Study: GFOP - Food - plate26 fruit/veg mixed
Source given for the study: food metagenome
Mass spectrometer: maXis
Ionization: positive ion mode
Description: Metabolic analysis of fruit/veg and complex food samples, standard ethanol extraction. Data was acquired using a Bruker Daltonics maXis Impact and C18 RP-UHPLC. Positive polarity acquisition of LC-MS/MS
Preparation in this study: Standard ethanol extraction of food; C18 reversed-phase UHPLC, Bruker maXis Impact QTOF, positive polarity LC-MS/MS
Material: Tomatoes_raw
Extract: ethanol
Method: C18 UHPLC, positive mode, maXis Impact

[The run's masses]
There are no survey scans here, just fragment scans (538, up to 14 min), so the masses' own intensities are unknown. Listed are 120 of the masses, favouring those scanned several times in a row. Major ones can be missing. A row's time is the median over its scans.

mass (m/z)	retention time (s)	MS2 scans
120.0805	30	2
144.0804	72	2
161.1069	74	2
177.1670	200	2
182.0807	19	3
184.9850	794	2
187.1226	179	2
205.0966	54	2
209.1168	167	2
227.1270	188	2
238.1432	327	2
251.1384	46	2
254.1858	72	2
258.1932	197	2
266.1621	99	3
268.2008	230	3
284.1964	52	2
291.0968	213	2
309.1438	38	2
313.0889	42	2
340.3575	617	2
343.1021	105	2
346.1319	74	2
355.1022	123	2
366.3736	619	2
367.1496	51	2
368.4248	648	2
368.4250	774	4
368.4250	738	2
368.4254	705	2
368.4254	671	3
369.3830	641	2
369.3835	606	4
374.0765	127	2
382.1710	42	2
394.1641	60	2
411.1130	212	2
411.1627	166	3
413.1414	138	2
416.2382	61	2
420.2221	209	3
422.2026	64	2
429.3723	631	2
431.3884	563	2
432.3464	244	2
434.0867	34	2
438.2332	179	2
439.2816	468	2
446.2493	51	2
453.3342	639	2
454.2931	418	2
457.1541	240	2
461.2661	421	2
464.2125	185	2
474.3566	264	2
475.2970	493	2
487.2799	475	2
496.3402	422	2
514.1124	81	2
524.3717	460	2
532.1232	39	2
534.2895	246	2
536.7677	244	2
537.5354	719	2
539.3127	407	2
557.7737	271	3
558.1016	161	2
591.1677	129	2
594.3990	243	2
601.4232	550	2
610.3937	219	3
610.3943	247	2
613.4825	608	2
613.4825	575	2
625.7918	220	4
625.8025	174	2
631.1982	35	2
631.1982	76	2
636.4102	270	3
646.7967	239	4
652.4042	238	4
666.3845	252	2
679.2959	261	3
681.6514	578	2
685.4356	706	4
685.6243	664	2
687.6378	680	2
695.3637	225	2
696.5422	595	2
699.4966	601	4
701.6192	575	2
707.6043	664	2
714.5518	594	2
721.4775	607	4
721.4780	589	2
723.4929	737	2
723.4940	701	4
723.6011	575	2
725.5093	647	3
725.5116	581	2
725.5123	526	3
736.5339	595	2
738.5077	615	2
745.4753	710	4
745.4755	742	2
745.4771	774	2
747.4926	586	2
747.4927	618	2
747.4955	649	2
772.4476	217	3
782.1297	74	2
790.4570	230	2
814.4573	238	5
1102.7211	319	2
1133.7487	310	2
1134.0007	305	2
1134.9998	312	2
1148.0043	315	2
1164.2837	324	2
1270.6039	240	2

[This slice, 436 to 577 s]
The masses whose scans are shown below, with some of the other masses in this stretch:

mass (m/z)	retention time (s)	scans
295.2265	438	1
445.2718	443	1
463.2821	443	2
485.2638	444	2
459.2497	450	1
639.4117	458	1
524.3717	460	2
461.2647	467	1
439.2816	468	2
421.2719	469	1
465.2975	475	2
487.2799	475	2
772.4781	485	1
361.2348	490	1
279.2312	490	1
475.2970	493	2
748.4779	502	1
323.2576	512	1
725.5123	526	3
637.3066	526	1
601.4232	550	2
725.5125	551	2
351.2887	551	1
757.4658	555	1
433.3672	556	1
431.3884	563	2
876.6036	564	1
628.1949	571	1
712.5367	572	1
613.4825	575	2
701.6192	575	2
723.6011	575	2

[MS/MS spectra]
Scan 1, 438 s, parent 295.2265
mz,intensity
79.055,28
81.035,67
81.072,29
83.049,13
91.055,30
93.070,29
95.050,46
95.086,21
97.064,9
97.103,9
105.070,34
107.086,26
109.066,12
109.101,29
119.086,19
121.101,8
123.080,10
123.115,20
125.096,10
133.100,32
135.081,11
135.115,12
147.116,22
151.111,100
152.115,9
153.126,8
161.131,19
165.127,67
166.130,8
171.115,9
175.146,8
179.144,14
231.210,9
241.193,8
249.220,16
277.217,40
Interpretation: Probably FA 18:3;O, C18H30O3, as [M+H]+.
Peak formulas, by exact mass: 79.055 = C6H7+; 81.035 = C5H5O+; 83.049 = C5H7O+; 91.055 = C7H7+; 93.070 = C7H9+; 95.050 = C6H7O+; 95.086 = C7H11+; 97.064 = C6H9O+; 105.070 = C8H9+; 107.086 = C8H11+; 109.066 = C7H9O+; 109.101 = C8H13+; 119.086 = C9H11+; 121.101 = C9H13+; 123.080 = C8H11O+; 125.096 = C8H13O+; 133.100 = C10H13+; 135.081 = C9H11O+; 135.115 = C10H15+; 147.116 = C11H15+; 151.111 = C10H15O+; 153.126 = C10H17O+; 161.131 = C12H17+; 165.127 = C11H17O+; 175.146 = C13H19+; 179.144 = C12H19O+; 231.210 = C17H27+ loss of CH2O2 + H2O; 241.193 = C18H25+ loss of 3 H2O; 249.220 = C17H29O+ loss of CH2O2; 277.217 = C18H29O2+ loss of H2O

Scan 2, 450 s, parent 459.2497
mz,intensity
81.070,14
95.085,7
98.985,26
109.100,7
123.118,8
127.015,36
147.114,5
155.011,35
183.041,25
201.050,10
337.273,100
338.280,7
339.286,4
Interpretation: By mass alone: 95.085 C7H11+, 81.070 C6H9+. Candidate ion formulas, none certain: C23H40O7P+, score 0.50. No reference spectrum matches.

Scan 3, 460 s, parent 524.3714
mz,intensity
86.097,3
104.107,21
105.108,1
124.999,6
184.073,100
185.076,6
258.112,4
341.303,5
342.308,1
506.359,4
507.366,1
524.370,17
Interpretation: [M+H]+ of LPC 18:0, C26H54NO7P (rule-based lipid annotation).
Peak formulas, by exact mass: 104.107 = C5H14NO+; 124.999 = C2H6O4P+; 184.073 = C5H15NO4P+; 341.303 = C21H41O3+; 524.370 = precursor

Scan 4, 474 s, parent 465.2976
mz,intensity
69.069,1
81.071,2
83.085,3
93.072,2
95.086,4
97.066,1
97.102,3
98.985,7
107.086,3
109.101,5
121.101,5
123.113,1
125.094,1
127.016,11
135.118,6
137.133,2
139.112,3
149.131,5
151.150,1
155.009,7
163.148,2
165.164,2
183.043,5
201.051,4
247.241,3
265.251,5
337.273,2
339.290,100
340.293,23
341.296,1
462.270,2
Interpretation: Ion C23H46O7P+, likely [M+H]+ of C23H45O7P; structure open. Class: Glycerophospholipids.
Ranked candidates for C23H45O7P [M+H]+: CCCCCCCCC=CCCCCCCCC(=O)OCC(O)COP(=O)(O)OCC 0.48; CCCCCCCCC=CCCCCCCCC(=O)OCC(O)COP(=O)(OC)OC 0.19; not listed 0.33
Peak formulas, by exact mass: 98.985 = H4O4P+; 109.101 = C8H13+; 121.101 = C9H13+; 127.016 = C2H8O4P+; 135.118 = C10H15+; 149.131 = C11H17+; 155.009 = C3H8O5P+; 265.251 = C18H33O+; 339.290 = C21H39O3+

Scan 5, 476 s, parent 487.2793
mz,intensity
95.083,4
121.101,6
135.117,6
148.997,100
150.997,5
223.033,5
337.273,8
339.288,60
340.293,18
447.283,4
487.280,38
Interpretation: Appears at about the same time as scan 4, and together they fit one molecule, C23H45O7P, as [M+H]+ there and [M+Na]+ here. That would make the ion C23H45NaO7P+.
Ranked candidates for C23H45O7P [M+Na]+: CCCCCCCCC=CCCCCCCCC(=O)OCC(O)COP(=O)(O)OCC 0.45; CCCCCCCCC=CCCCCCCCC(=O)OCC(O)COP(=O)(OC)OC 0.25; not listed 0.30
Peak formulas, by exact mass: 121.101 = C9H13+; 135.117 = C10H15+; 148.997 = C2H7NaO4P+; 223.033 = C5H13NaO6P+; 487.280 = precursor

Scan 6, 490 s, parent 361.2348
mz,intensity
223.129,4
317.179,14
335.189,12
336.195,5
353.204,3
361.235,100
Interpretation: Best ion formula, uncertain: C20H34NaO4+.

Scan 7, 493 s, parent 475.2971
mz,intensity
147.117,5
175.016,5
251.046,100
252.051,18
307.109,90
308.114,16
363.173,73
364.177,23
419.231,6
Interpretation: Ion C28H44O4P+, likely [M+H]+ of C28H43O4P; structure open. Class: Organic phosphoric acids and derivatives.
Peak formulas, by exact mass: 147.117 = C11H15+; 175.016 = C6H8O4P+; 251.046 = C12H12O4P+; 307.109 = C16H20O4P+; 363.173 = C20H28O4P+; 419.231 = C24H36O4P+ loss of C4H8

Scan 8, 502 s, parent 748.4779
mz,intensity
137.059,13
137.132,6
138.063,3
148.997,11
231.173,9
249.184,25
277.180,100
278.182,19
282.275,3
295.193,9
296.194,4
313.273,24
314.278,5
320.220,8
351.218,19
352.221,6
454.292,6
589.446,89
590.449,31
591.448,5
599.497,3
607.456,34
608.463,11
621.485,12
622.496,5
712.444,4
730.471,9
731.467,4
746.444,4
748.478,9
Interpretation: Best ion formula, uncertain: C38H71NO11P+.
Peak formulas, by exact mass: 137.059 = C8H9O2+; 137.132 = C10H17+; 231.173 = C16H23O+; 249.184 = C16H25O2+; 277.180 = C17H25O3+; 313.273 = C19H37O3+; 320.220 = C19H30NO3+; 351.218 = C20H31O5+; 454.292 = C21H45NO7P+; 589.446 = C36H61O6+; 607.456 = C36H63O7+; 608.463 = C32H67NO7P+; 748.478 = precursor

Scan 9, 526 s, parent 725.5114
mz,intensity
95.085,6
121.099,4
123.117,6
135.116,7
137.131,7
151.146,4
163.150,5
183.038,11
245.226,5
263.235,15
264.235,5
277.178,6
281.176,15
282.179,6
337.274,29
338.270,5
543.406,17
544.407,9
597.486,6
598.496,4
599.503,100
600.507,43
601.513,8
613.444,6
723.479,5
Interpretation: Ion C41H74O8P+, likely [M+H]+ of C41H73O8P; structure open.
Peak formulas, by exact mass: 95.085 = C7H11+; 123.117 = C9H15+; 135.116 = C10H15+; 137.131 = C10H17+; 245.226 = C18H29+; 263.235 = C18H31O+; 277.178 = C17H25O3+; 281.176 = C16H25O4+; 337.274 = C21H37O3+; 599.503 = C39H67O4+

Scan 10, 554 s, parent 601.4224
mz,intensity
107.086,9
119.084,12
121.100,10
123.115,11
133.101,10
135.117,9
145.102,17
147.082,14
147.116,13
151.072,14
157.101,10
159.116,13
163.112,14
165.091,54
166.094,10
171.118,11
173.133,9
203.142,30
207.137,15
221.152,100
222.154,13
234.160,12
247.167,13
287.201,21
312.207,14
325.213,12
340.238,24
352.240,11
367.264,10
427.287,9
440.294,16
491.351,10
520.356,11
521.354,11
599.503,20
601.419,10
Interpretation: Best ion formula, uncertain: C40H57O4+.
Peak formulas, by exact mass: 107.086 = C8H11+; 119.084 = C9H11+; 121.100 = C9H13+; 123.115 = C9H15+; 133.101 = C10H13+; 135.117 = C10H15+; 145.102 = C11H13+; 147.116 = C11H15+; 157.101 = C12H13+; 159.116 = C12H15+; 163.112 = C11H15O+; 165.091 = C10H13O2+; 171.118 = C13H15+; 173.133 = C13H17+; 203.142 = C14H19O+; 207.137 = C13H19O2+; 221.152 = C14H21O2+; 287.201 = C19H27O2+; 367.264 = C25H35O2+; 491.351 = C33H47O3+; 601.419 = precursor

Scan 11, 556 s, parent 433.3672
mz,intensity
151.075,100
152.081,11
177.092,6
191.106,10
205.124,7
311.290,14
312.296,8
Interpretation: Ion C28H49O3+, likely [M+H]+ of C28H48O3; structure open. Class: Prenol lipids.
Peak formulas, by exact mass: 151.075 = C9H11O2+; 177.092 = C11H13O2+; 191.106 = C12H15O2+

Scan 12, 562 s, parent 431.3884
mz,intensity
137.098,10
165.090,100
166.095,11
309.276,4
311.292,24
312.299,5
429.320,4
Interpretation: [M+H]+ of C29H50O2; probably alpha-Tocopherol, Cc1c(C)c2c(c(C)c1O)CCC(C)(CCCC(C)CCCC(C)CCCC(C)C)O2 or a near isomer. Class: Prenol lipids. A better scan would help confirm this.
Ranked candidates for C29H50O2 [M+H]+: alpha-Tocopherol, Cc1c(C)c2c(c(C)c1O)CCC(C)(CCCC(C)CCCC(C)CCCC(C)C)O2 0.12; not listed 0.88
Peak formulas, by exact mass: 165.090 = C10H13O2+; 309.276 = C20H37O2+; 311.292 = C20H39O2+

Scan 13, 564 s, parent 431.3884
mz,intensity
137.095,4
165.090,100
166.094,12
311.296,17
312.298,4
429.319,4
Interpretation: [M+H]+ of C29H50O2: alpha-Tocopherol, Cc1c(C)c2c(c(C)c1O)CCC(C)(CCCC(C)CCCC(C)CCCC(C)C)O2, or an isomer much like it. Class: Prenol lipids.
Ranked candidates for C29H50O2 [M+H]+: alpha-Tocopherol, Cc1c(C)c2c(c(C)c1O)CCC(C)(CCCC(C)CCCC(C)CCCC(C)C)O2 0.13; not listed 0.87
Peak formulas, by exact mass: 165.090 = C10H13O2+; 311.296 = C20H39O2+

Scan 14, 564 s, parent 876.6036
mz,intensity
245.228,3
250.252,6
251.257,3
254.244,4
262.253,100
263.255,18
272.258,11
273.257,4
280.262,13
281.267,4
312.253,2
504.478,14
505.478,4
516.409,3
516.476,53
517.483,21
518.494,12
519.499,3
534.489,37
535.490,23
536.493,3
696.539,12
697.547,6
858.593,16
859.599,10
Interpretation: A weak lead: Hex2Cer 34:2;O3, C46H85NO14, [M+H]+.
Peak formulas, by exact mass: 250.252 = C17H32N+; 262.253 = C18H32N+; 272.258 = C16H34NO2+; 273.257 = C20H33+; 280.262 = C18H34NO+; 504.478 = C33H62NO2+; 516.476 = C34H62NO2+; 518.494 = C34H64NO2+; 534.489 = C34H64NO3+; 696.539 = C40H74NO8+; 697.547 = C37H77O11+; 858.593 = C46H84NO13+ loss of H2O

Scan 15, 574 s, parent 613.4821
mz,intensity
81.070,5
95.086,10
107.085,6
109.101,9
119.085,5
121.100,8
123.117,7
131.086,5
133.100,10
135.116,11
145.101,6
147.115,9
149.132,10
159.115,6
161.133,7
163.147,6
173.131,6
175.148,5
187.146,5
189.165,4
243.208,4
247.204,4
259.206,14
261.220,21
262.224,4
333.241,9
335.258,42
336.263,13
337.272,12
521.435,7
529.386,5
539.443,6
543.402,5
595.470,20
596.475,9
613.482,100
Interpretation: Ion C39H65O5+, likely [M+H]+ of C39H64O5; structure open. Class: Glycerolipids.
Peak formulas, by exact mass: 81.070 = C6H9+; 95.086 = C7H11+; 107.085 = C8H11+; 109.101 = C8H13+; 119.085 = C9H11+; 121.100 = C9H13+; 123.117 = C9H15+; 131.086 = C10H11+; 135.116 = C10H15+; 145.101 = C11H13+; 147.115 = C11H15+; 149.132 = C11H17+; 159.115 = C12H15+; 161.133 = C12H17+; 163.147 = C12H19+; 175.148 = C13H19+; 187.146 = C14H19+; 247.204 = C17H27O+; 259.206 = C18H27O+; 261.220 = C18H29O+; 333.241 = C21H33O3+; 335.258 = C21H35O3+; 337.272 = C21H37O3+; 521.435 = C36H57O2+ loss of C3H8O3; 529.386 = C33H53O5+ loss of C6H12; 539.443 = C36H59O3+ loss of C3H6O2; 543.402 = C34H55O5+ loss of C5H10; 595.470 = C39H63O4+ loss of H2O; 613.482 = precursor

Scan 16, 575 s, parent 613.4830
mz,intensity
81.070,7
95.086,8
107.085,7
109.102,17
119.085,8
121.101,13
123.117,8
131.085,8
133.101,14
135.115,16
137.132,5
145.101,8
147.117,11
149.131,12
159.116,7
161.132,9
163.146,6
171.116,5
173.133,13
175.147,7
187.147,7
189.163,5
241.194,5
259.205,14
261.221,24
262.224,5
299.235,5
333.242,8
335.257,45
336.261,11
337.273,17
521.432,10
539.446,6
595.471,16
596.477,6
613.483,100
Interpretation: Ion C39H65O5+, likely [M+H]+ of C39H64O5; structure open. Class: Glycerolipids.
Peak formulas, by exact mass: 81.070 = C6H9+; 95.086 = C7H11+; 107.085 = C8H11+; 109.102 = C8H13+; 119.085 = C9H11+; 121.101 = C9H13+; 123.117 = C9H15+; 131.085 = C10H11+; 133.101 = C10H13+; 135.115 = C10H15+; 137.132 = C10H17+; 145.101 = C11H13+; 147.117 = C11H15+; 149.131 = C11H17+; 159.116 = C12H15+; 161.132 = C12H17+; 171.116 = C13H15+; 173.133 = C13H17+; 175.147 = C13H19+; 187.147 = C14H19+; 189.163 = C14H21+; 241.194 = C18H25+; 259.205 = C18H27O+; 261.221 = C18H29O+; 299.235 = C21H31O+; 333.242 = C21H33O3+; 335.257 = C21H35O3+; 337.273 = C21H37O3+; 521.432 = C36H57O2+ loss of C3H8O3; 539.446 = C36H59O3+ loss of C3H6O2; 595.471 = C39H63O4+ loss of H2O; 613.483 = precursor

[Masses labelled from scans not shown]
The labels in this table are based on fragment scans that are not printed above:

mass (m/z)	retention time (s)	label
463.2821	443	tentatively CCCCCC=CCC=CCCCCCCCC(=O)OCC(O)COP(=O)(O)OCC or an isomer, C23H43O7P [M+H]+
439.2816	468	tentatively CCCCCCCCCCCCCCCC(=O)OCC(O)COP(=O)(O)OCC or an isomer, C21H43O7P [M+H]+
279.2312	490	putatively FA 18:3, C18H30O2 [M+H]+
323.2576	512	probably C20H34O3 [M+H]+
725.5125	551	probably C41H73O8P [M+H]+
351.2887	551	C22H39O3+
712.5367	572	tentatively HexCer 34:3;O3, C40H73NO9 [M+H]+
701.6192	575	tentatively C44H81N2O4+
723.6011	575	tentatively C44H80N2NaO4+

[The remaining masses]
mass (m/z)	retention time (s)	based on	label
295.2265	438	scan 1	likely FA 18:3;O, C18H30O3 [M+H]+
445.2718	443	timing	probably [M+H-H2O]+ of the molecule that gives 463.2821 (tentatively CCCCCC=CCC=CCCCCCCCC(=O)OCC(O)COP(=O)(O)OCC or an isomer)
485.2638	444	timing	probably [M+Na]+ of the molecule that gives 463.2821 (tentatively CCCCCC=CCC=CCCCCCCCC(=O)OCC(O)COP(=O)(O)OCC or an isomer)
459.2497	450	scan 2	unlabelled
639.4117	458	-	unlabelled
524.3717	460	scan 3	LPC 18:0, C26H54NO7P [M+H]+
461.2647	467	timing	probably [M+Na]+ of the molecule that gives 439.2816 (tentatively CCCCCCCCCCCCCCCC(=O)OCC(O)COP(=O)(O)OCC or an isomer)
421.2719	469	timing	probably [M+H-H2O]+ of the molecule that gives 439.2816 (tentatively CCCCCCCCCCCCCCCC(=O)OCC(O)COP(=O)(O)OCC or an isomer)
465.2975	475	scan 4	probably C23H45O7P [M+H]+
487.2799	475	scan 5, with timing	probably [M+Na]+ of the molecule that gives 465.2975 (C23H45O7P)
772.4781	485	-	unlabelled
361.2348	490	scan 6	tentatively C20H34NaO4+
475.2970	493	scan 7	probably C28H43O4P [M+H]+
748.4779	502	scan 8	tentatively C38H71NO11P+
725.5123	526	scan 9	probably C41H73O8P [M+H]+
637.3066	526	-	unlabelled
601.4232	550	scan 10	tentatively C40H57O4+
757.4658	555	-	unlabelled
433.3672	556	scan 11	probably C28H48O3 [M+H]+
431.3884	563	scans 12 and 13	likely alpha-Tocopherol or an isomer, C29H50O2 [M+H]+
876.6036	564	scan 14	tentatively Hex2Cer 34:2;O3, C46H85NO14 [M+H]+
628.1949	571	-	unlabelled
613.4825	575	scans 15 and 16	probably C39H64O5 [M+H]+

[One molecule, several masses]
- At 443 s, 3 masses probably come from one molecule, tentatively CCCCCC=CCC=CCCCCCCCC(=O)OCC(O)COP(=O)(O)OCC or an isomer (C23H43O7P): 463.2821 [M+H]+, 485.2638 [M+Na]+ and 445.2718 [M+H-H2O]+.
- At 468 s, 3 masses probably come from one molecule, tentatively CCCCCCCCCCCCCCCC(=O)OCC(O)COP(=O)(O)OCC or an isomer (C21H43O7P): 439.2816 [M+H]+, 461.2647 [M+Na]+ and 421.2719 [M+H-H2O]+.
- At 475 s, 2 masses probably come from one molecule, C23H45O7P: 465.2975 [M+H]+ and 487.2799 [M+Na]+.